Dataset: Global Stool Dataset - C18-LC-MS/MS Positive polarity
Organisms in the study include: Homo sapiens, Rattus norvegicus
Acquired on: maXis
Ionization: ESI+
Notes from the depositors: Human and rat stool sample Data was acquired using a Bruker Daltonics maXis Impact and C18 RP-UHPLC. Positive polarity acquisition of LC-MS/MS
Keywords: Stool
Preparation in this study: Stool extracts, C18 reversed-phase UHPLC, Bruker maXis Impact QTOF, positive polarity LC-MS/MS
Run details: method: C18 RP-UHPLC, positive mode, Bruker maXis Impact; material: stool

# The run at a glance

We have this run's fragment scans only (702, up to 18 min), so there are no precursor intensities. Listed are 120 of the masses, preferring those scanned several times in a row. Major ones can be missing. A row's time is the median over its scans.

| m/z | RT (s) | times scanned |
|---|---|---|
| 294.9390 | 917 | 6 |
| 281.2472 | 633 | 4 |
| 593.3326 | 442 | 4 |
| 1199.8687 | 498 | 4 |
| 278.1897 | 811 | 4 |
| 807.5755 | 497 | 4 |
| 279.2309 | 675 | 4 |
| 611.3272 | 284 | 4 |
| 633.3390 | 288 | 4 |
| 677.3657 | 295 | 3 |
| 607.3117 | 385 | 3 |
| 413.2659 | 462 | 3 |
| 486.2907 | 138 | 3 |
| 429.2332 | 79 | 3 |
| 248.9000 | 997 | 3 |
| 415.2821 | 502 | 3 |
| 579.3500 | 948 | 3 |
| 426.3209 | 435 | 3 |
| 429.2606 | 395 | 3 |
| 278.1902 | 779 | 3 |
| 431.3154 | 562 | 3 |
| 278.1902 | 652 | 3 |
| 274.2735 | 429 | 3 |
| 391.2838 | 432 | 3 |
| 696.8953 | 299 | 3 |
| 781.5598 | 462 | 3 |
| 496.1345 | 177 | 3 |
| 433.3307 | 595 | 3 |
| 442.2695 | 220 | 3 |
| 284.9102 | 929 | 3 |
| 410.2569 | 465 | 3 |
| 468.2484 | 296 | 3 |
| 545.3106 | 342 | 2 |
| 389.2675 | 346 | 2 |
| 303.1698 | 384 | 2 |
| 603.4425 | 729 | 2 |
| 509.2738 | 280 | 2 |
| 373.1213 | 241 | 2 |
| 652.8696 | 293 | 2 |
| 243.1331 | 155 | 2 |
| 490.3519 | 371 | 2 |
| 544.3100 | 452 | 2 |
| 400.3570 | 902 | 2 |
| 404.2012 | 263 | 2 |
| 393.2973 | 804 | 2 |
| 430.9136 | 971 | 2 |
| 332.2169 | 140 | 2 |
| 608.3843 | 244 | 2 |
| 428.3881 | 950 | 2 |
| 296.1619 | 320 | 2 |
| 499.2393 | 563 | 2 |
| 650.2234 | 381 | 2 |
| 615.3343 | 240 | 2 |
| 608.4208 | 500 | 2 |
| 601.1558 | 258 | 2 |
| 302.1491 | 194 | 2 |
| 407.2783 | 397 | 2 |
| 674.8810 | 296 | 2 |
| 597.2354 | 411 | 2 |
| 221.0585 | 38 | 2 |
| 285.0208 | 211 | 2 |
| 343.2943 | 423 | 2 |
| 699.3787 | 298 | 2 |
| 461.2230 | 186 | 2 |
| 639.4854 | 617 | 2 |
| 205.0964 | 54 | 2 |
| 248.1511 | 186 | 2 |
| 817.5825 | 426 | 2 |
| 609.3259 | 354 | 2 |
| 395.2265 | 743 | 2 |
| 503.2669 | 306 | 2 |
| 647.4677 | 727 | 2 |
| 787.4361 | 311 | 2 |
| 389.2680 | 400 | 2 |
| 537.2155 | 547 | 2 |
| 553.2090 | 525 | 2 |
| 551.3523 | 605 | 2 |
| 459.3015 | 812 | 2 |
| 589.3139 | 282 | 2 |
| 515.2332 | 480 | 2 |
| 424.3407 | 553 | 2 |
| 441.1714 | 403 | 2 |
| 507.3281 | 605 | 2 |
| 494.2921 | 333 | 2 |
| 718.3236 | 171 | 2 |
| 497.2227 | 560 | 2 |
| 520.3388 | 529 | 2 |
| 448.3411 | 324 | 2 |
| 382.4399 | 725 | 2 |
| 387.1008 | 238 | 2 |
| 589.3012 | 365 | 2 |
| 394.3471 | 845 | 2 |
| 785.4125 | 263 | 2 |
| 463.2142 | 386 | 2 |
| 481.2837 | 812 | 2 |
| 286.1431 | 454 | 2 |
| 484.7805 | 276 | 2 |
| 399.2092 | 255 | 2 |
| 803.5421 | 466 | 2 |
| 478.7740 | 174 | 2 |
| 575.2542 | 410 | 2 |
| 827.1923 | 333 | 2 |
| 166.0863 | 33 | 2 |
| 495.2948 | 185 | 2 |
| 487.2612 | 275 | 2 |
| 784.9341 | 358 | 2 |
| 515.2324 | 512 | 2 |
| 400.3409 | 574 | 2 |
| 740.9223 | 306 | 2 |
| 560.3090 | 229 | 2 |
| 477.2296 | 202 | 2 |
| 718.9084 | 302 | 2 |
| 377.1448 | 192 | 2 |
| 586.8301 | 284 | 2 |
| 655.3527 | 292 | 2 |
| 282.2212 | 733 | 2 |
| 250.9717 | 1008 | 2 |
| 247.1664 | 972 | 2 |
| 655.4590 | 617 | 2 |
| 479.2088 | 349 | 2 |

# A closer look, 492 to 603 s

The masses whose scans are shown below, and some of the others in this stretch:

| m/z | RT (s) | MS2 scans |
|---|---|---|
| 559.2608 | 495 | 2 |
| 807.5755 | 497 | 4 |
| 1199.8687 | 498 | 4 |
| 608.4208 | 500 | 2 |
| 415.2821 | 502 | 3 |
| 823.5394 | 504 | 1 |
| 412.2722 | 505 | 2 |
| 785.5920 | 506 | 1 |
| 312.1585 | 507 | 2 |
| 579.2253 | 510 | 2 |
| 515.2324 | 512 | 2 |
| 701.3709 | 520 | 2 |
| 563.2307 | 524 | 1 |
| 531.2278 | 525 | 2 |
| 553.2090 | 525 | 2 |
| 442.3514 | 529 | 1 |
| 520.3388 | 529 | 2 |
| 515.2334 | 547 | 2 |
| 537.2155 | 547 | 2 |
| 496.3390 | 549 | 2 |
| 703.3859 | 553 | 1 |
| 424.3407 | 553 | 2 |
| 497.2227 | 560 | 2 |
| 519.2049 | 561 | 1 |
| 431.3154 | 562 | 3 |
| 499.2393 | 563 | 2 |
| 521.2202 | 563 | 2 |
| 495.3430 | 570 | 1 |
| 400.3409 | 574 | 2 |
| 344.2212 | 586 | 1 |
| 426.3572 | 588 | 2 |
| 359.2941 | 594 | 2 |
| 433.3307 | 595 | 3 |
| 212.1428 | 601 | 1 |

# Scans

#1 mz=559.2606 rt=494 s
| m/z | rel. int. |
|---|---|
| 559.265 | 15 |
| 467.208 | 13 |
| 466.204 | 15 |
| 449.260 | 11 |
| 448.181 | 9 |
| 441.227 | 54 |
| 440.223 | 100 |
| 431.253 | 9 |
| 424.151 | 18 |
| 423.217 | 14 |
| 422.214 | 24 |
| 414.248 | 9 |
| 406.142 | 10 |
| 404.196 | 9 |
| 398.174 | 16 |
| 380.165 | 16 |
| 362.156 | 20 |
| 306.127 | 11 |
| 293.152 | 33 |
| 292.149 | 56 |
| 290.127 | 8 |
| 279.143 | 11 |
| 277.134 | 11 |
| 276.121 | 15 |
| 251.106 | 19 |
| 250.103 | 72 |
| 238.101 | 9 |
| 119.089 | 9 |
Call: C33H36FN2O5+; most likely C33H35FN2O5 as [M+H]+. No structure assigned. Estimated probability 0.94. Class: Pyrroles.
Annotated peaks: 423.217 = C26H31O5+ | 406.142 = C24H21FNO4+ | 362.156 = C23H21FNO2+ | 292.149 = C20H19FN+ | 276.121 = C15H18NO4+ | 250.103 = C17H13FN+ | 238.101 = C16H13FN+

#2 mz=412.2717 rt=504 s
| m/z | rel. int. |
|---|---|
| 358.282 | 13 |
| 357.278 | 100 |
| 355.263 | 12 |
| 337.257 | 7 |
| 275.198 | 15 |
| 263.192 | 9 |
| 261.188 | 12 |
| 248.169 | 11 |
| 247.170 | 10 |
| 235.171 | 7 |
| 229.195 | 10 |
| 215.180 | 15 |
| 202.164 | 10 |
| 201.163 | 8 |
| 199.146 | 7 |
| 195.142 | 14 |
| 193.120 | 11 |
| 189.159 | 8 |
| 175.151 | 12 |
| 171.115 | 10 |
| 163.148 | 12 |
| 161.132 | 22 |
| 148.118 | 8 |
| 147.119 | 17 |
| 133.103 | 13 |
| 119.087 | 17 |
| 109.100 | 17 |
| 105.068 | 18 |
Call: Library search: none. No formula scored well. Small ions: 163.148 C12H19+, 161.132 C12H17+, 109.100 C8H13+.

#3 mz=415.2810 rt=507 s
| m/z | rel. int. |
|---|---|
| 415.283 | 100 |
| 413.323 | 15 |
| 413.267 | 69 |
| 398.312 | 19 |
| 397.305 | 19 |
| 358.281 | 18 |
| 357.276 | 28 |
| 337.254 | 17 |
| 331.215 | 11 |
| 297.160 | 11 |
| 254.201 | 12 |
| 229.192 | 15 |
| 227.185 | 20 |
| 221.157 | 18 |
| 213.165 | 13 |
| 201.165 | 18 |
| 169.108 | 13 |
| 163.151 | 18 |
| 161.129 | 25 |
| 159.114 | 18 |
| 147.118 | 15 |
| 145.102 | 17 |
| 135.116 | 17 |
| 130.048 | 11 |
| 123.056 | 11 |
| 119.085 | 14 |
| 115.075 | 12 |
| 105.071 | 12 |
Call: Best ion formula, uncertain: C24H40NaO4+.

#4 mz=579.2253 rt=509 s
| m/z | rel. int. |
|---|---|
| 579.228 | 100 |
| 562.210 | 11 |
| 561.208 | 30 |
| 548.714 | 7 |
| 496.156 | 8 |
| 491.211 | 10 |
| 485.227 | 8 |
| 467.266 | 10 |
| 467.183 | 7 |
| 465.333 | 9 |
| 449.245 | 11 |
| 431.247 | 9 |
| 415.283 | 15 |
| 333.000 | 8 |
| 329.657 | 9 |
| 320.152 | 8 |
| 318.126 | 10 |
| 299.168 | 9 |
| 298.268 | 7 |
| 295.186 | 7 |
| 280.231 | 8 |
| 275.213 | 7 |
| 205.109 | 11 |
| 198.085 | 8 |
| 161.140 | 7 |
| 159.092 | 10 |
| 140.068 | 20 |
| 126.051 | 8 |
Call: Ion formula C33H33FN2NaO5+; adduct and structure open. This ion alone may not settle the call.

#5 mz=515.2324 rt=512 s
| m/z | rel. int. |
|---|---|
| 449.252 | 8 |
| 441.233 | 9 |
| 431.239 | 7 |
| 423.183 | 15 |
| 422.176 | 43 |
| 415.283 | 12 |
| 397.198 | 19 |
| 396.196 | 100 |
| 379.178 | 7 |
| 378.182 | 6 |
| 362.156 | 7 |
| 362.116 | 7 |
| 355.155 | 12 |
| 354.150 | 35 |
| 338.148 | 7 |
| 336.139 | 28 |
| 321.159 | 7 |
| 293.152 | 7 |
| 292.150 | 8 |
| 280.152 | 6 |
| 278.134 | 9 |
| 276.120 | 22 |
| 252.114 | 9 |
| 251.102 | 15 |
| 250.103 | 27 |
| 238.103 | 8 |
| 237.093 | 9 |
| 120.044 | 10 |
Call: Tentatively CC(C)c1c(C(=O)Nc2ccccc2)c(-c2ccccc2)c(-c2ccc(F)cc2)n1CCC(O)CC(=O)O (C31H31FN2O4, [M+H]+). Estimated probability 0.67. Class: Pyrroles.
Candidates for C31H31FN2O4 [M+H]+, with the chance of each: CC(C)c1c(C(=O)Nc2ccccc2)c(-c2ccccc2)c(-c2ccc(F)cc2)n1CCC(O)CC(=O)O (67%) | not listed (33%)
Annotated peaks: 441.233 = C29H30FN2O+ (loss of C2H2O3) | 431.239 = C29H32FO2+ (loss of C2N2O2) | 379.178 = C26H23N2O+ | 378.182 = C27H24NO+ | 362.156 = C23H21FNO2+ | 362.116 = C22H17FNO3+ | 354.150 = C21H21FNO3+ | 336.139 = C21H19FNO2+ | 292.150 = C20H19FN+ | 280.152 = C15H22NO4+ | 278.134 = C19H17FN+ | 251.102 = C12H15N2O4+ | 250.103 = C17H13FN+ | 238.103 = C16H13FN+ | 237.093 = C13H14FO3+

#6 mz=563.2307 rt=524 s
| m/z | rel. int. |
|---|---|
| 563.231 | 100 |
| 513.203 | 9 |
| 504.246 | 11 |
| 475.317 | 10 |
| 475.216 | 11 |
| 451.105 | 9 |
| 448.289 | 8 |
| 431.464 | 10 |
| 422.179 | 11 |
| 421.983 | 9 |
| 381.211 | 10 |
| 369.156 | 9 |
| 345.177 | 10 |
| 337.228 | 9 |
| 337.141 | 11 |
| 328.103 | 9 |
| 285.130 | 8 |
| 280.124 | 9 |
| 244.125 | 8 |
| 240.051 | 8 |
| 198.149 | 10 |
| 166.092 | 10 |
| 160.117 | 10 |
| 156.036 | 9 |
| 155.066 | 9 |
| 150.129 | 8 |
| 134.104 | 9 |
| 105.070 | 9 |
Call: Ion formula C33H33FN2NaO4+; adduct and structure open. This ion alone may not settle the call.

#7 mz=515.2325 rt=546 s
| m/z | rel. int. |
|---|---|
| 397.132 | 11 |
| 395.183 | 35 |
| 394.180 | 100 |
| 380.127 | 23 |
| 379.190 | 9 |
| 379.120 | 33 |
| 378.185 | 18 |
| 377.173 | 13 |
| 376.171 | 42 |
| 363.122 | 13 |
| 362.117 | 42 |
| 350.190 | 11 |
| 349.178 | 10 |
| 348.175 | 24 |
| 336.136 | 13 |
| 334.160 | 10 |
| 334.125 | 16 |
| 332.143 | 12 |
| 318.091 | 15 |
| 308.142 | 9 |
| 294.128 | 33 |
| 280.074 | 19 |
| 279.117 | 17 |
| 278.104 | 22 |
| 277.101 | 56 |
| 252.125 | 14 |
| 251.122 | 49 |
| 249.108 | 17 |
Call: C31H32FN2O4+; most likely C31H31FN2O4 as [M+H]+. No structure assigned. A better scan would help confirm this. Estimated probability 0.76.
Candidates for C31H31FN2O4 [M+H]+, with the chance of each: CC(C)c1c(C(=O)Nc2ccc(O)cc2)c(-c2ccccc2)c(-c2ccc(F)cc2)n1CCCCC(=O)O (in silico) (12%) | not listed (88%)
Annotated peaks: 397.132 = C25H18FN2O2+ | 362.117 = C22H17FNO3+ | 334.125 = C21H17FNO2+ | 318.091 = C20H13FNO2+ | 308.142 = C23H18N+ | 251.122 = C18H16F+

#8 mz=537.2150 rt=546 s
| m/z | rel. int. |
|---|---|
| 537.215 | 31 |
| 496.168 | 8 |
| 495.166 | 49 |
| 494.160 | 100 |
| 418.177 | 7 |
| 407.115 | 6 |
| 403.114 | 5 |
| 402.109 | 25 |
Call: Comes out with scan 7, and the two masses fit one molecule, C31H31FN2O4, as [M+H]+ there and [M+Na]+ here. The ion is then C31H31FN2NaO4+.
Annotated peaks: 537.215 = C31H31FN2NaO4+ precursor | 494.160 = C28H24FN2NaO4+• | 407.115 = C24H17FN2NaO2+

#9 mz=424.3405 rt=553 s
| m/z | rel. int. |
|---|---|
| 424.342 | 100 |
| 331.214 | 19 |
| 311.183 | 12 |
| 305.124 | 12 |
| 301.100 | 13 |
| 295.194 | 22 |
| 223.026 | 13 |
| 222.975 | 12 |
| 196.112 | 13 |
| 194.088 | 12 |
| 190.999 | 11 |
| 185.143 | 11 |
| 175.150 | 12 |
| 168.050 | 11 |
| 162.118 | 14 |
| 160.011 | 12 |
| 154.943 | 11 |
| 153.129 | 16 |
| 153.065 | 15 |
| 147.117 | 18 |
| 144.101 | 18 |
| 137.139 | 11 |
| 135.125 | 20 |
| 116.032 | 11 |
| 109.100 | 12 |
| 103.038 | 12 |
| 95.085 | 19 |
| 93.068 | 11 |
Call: Best ion formula, uncertain: C25H46NO4+. A better scan would help confirm this. Much of the strong signal is not assigned to this ion.

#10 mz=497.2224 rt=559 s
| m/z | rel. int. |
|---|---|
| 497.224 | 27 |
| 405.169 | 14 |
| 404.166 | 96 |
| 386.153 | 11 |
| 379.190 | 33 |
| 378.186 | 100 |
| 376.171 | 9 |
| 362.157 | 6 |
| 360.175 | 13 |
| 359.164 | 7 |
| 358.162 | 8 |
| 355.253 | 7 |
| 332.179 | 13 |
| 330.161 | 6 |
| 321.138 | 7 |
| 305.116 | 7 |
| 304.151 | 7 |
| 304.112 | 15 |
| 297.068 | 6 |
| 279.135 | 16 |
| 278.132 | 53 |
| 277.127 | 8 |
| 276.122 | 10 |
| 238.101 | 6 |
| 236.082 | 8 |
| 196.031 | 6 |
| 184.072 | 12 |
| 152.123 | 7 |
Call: C31H30FN2O3+; most likely C31H29FN2O3 as [M+H]+. No structure assigned. Estimated probability 0.78. Class: Pyrroles. A better scan would help confirm this.
Annotated peaks: 497.224 = C31H30FN2O3+ precursor | 359.164 = C24H23O3+ | 332.179 = C23H23FN+ | 297.068 = C16H10FN2O3+ | 278.132 = C19H17FN+ | 238.101 = C16H13FN+

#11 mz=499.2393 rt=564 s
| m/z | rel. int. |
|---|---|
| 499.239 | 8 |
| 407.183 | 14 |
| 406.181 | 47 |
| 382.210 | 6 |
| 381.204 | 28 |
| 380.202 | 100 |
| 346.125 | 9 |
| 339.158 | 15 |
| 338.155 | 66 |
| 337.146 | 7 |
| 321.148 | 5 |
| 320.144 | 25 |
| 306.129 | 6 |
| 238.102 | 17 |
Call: [M+H]+ of C31H31FN2O3, probably CC(C)c1c(C(=O)Nc2ccccc2)c(-c2ccccc2)c(-c2ccc(F)cc2)n1CCCCC(=O)O. Estimated probability 0.74. Class: Pyrroles.
Candidates for C31H31FN2O3 [M+H]+, with the chance of each: CC(C)c1c(C(=O)Nc2ccccc2)c(-c2ccccc2)c(-c2ccc(F)cc2)n1CCCCC(=O)O (74%) | not listed (26%)
Annotated peaks: 499.239 = C31H32FN2O3+ precursor | 380.202 = C24H27FNO2+ | 238.102 = C16H13FN+

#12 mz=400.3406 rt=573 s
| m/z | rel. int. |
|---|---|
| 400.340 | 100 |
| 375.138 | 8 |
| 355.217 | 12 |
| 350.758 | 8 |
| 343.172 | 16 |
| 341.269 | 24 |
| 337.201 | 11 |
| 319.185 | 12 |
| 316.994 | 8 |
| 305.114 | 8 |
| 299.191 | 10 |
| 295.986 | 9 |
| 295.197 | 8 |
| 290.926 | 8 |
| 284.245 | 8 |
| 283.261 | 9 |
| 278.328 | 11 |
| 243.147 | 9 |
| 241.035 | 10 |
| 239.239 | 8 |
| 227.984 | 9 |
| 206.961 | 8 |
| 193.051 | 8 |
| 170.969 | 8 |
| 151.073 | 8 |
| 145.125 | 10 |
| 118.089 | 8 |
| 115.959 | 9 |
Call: Best ion formula, uncertain: C23H46NO4+.

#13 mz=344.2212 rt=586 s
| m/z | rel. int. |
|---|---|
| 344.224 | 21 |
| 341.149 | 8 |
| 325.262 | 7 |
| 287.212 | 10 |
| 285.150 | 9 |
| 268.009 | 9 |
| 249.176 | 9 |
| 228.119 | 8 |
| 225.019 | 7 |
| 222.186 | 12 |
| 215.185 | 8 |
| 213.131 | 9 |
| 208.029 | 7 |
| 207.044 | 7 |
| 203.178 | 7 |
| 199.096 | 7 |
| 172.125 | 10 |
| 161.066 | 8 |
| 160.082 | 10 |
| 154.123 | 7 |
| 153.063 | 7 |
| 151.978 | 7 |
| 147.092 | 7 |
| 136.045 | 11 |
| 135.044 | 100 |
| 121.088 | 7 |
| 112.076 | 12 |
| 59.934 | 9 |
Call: Best ion formula, uncertain: C21H30NO3+. Estimated probability 0.88.
Annotated peaks: 344.224 = C21H30NO3+ precursor | 222.186 = C14H24NO+ | 203.178 = C15H23+ | 172.125 = C13H16+• | 135.044 = C8H7O2+

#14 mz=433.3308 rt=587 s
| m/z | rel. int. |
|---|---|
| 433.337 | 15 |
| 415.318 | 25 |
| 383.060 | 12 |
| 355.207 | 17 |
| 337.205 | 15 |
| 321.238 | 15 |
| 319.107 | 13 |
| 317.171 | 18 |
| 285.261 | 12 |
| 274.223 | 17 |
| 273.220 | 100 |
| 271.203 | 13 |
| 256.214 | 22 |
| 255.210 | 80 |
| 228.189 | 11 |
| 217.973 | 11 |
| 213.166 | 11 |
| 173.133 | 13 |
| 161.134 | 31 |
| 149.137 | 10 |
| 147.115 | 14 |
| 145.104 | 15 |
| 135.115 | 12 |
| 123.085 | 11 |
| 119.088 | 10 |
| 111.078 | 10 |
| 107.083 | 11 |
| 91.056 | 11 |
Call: Ion formula C27H45O4+; adduct and structure open.

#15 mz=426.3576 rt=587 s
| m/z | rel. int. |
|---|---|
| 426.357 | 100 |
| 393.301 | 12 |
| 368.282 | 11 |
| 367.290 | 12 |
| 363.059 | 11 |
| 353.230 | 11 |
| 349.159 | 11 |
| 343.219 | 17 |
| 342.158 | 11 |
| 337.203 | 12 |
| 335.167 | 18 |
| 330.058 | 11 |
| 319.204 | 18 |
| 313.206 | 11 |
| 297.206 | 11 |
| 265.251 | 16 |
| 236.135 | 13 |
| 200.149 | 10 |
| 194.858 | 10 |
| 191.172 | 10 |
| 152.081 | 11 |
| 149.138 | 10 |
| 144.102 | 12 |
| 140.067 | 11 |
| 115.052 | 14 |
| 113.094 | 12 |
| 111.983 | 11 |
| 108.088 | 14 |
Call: Ion formula C25H48NO4+; adduct and structure open. A better scan would help confirm this. Much of the strong signal is not assigned to this ion.

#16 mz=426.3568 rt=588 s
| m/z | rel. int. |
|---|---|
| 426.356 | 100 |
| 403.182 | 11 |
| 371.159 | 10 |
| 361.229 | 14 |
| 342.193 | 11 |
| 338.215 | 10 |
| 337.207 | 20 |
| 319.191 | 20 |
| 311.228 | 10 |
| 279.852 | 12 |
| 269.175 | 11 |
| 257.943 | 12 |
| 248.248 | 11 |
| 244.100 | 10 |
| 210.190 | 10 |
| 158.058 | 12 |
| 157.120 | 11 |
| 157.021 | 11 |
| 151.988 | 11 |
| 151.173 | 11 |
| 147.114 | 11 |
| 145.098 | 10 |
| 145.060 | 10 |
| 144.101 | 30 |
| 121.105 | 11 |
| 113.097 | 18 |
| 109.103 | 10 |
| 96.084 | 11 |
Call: Best ion formula, uncertain: C25H48NO4+. Much of the strong signal is not assigned to this ion.

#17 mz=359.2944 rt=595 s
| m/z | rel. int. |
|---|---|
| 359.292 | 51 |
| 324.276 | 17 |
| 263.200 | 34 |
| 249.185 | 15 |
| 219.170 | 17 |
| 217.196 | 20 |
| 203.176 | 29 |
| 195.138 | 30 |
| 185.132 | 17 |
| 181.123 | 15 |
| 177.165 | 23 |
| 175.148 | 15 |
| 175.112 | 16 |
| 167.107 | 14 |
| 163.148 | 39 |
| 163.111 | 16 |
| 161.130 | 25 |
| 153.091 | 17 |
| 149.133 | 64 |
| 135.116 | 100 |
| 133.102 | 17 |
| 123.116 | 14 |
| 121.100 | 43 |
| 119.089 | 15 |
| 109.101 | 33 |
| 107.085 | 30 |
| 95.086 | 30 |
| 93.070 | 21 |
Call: Tentatively Lithocholic acid, CC(CCC(=O)O)C1CCC2C3CCC4CC(O)CCC4(C)C3CCC12C or a related isomer (C24H40O3, [M+H-H2O]+). Estimated probability 0.52.
Candidates for C24H40O3 [M+H-H2O]+, with the chance of each: Lithocholic acid, CC(CCC(=O)O)C1CCC2C3CCC4CC(O)CCC4(C)C3CCC12C (40%) | CC(CCC(=O)O)C1CCC2C3CCC4CCCC(O)C4(C)C3CCC12C (4%) | CC(CCC1CCC2C3CCC4CC(O)CCC4(C)C3CCC12C)C(=O)O (3%) | not listed (53%)
Annotated peaks: 359.292 = C24H39O2+ precursor | 263.200 = C17H27O2+ (loss of C7H12) | 249.185 = C16H25O2+ | 217.196 = C16H25+ | 195.138 = C12H19O2+ | 185.132 = C14H17+ | 175.148 = C13H19+ | 175.112 = C12H15O+ | 167.107 = C10H15O2+ | 163.148 = C12H19+ | 163.111 = C11H15O+ | 153.091 = C9H13O2+ | 149.133 = C11H17+ | 135.116 = C10H15+ | 123.116 = C9H15+ | 109.101 = C8H13+ | 107.085 = C8H11+ | 93.070 = C7H9+

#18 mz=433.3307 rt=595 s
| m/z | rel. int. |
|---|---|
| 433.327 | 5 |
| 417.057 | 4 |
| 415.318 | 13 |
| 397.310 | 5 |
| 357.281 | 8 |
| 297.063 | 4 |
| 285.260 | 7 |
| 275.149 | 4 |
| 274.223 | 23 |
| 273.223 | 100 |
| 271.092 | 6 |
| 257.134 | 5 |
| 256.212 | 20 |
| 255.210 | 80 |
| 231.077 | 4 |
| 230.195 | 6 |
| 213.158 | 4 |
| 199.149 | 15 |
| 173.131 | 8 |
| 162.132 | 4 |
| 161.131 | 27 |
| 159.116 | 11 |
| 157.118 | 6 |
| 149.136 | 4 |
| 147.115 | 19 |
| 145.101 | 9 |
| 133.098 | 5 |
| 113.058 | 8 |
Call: Ion formula C27H45O4+; adduct and structure open. A better scan would help confirm this. Estimated probability 0.98.
Annotated peaks: 433.327 = C27H45O4+ precursor | 415.318 = C27H43O3+ (loss of H2O) | 397.310 = C27H41O2+ (loss of 2 H2O) | 255.210 = C19H27+ | 199.149 = C15H19+ | 161.131 = C12H17+ | 159.116 = C12H15+ | 147.115 = C11H15+ | 145.101 = C11H13+

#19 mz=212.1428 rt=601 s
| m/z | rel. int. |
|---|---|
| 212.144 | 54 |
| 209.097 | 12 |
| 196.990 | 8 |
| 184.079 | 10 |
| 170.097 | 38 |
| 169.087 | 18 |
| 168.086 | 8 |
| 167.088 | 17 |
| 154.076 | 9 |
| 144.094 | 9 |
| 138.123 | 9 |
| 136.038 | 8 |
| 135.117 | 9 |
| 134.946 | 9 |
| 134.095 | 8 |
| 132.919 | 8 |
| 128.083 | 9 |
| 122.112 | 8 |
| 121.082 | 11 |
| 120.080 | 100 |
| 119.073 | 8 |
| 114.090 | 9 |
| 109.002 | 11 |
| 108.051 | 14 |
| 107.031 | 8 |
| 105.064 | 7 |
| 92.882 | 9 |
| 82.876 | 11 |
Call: C15H18N+; most likely C15H17N as [M+H]+. No structure assigned. Estimated probability 0.82.
Annotated peaks: 212.144 = C15H18N+ precursor | 170.097 = C12H12N+ (loss of C3H6) | 135.117 = C10H15+ (loss of C5H3N) | 134.095 = C9H12N+ (loss of C6H6) | 120.080 = C8H10N+ (loss of C7H8)

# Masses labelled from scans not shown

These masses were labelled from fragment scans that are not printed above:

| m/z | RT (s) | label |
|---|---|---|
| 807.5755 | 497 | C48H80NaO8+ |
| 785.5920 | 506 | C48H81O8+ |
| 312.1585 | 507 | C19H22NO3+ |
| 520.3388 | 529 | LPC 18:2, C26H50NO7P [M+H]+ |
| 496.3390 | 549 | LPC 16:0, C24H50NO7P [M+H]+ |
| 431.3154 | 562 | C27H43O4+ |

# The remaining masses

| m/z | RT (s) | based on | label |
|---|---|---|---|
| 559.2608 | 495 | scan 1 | probably C33H35FN2O5 [M+H]+ |
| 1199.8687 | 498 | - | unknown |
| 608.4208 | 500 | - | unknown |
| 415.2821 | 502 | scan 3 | tentatively C24H40NaO4+ |
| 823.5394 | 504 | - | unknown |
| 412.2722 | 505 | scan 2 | unknown |
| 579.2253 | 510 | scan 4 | probably C33H33FN2NaO5+ |
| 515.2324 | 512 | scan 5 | tentatively CC(C)c1c(C(=O)Nc2ccccc2)c(-c2ccccc2)c(-c2ccc(F)cc2)n1CCC(O)CC(=O)O, C31H31FN2O4 [M+H]+ |
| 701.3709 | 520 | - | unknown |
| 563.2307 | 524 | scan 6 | probably C33H33FN2NaO4+ |
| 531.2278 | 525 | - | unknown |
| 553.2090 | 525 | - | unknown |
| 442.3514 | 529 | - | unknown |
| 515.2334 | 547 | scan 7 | probably C31H31FN2O4 [M+H]+ |
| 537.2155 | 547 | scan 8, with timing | probably [M+Na]+ of the molecule that gives 515.2334 (C31H31FN2O4) |
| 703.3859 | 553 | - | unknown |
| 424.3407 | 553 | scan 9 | tentatively C25H46NO4+ (the spectrum may be mixed) |
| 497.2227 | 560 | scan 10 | probably C31H29FN2O3 [M+H]+ |
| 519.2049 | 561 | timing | probably [M+Na]+ of the molecule that gives 497.2227 (C31H29FN2O3) |
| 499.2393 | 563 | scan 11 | likely CC(C)c1c(C(=O)Nc2ccccc2)c(-c2ccccc2)c(-c2ccc(F)cc2)n1CCCCC(=O)O, C31H31FN2O3 [M+H]+ |
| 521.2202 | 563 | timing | probably [M+Na]+ of the molecule that gives 499.2393 (C31H31FN2O3) |
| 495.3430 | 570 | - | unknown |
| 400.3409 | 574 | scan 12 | tentatively C23H46NO4+ |
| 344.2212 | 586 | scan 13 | tentatively C21H30NO3+ |
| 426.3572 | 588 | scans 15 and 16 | probably C25H48NO4+ (the spectrum may be mixed) |
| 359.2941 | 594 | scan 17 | tentatively Lithocholic acid or an isomer, C24H40O3 [M+H-H2O]+ |
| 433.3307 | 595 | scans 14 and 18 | probably C27H45O4+ |
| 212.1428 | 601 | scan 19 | probably C15H17N [M+H]+ |

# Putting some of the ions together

- At 547 s, 2 masses probably come from one molecule, C31H31FN2O4: 515.2334 [M+H]+ and 537.2155 [M+Na]+.
- At 560 s, 2 masses probably come from one molecule, C31H29FN2O3: 497.2227 [M+H]+ and 519.2049 [M+Na]+.
- At 563 s, 2 masses probably come from one molecule, likely CC(C)c1c(C(=O)Nc2ccccc2)c(-c2ccccc2)c(-c2ccc(F)cc2)n1CCCCC(=O)O (C31H31FN2O3): 499.2393 [M+H]+ and 521.2202 [M+Na]+.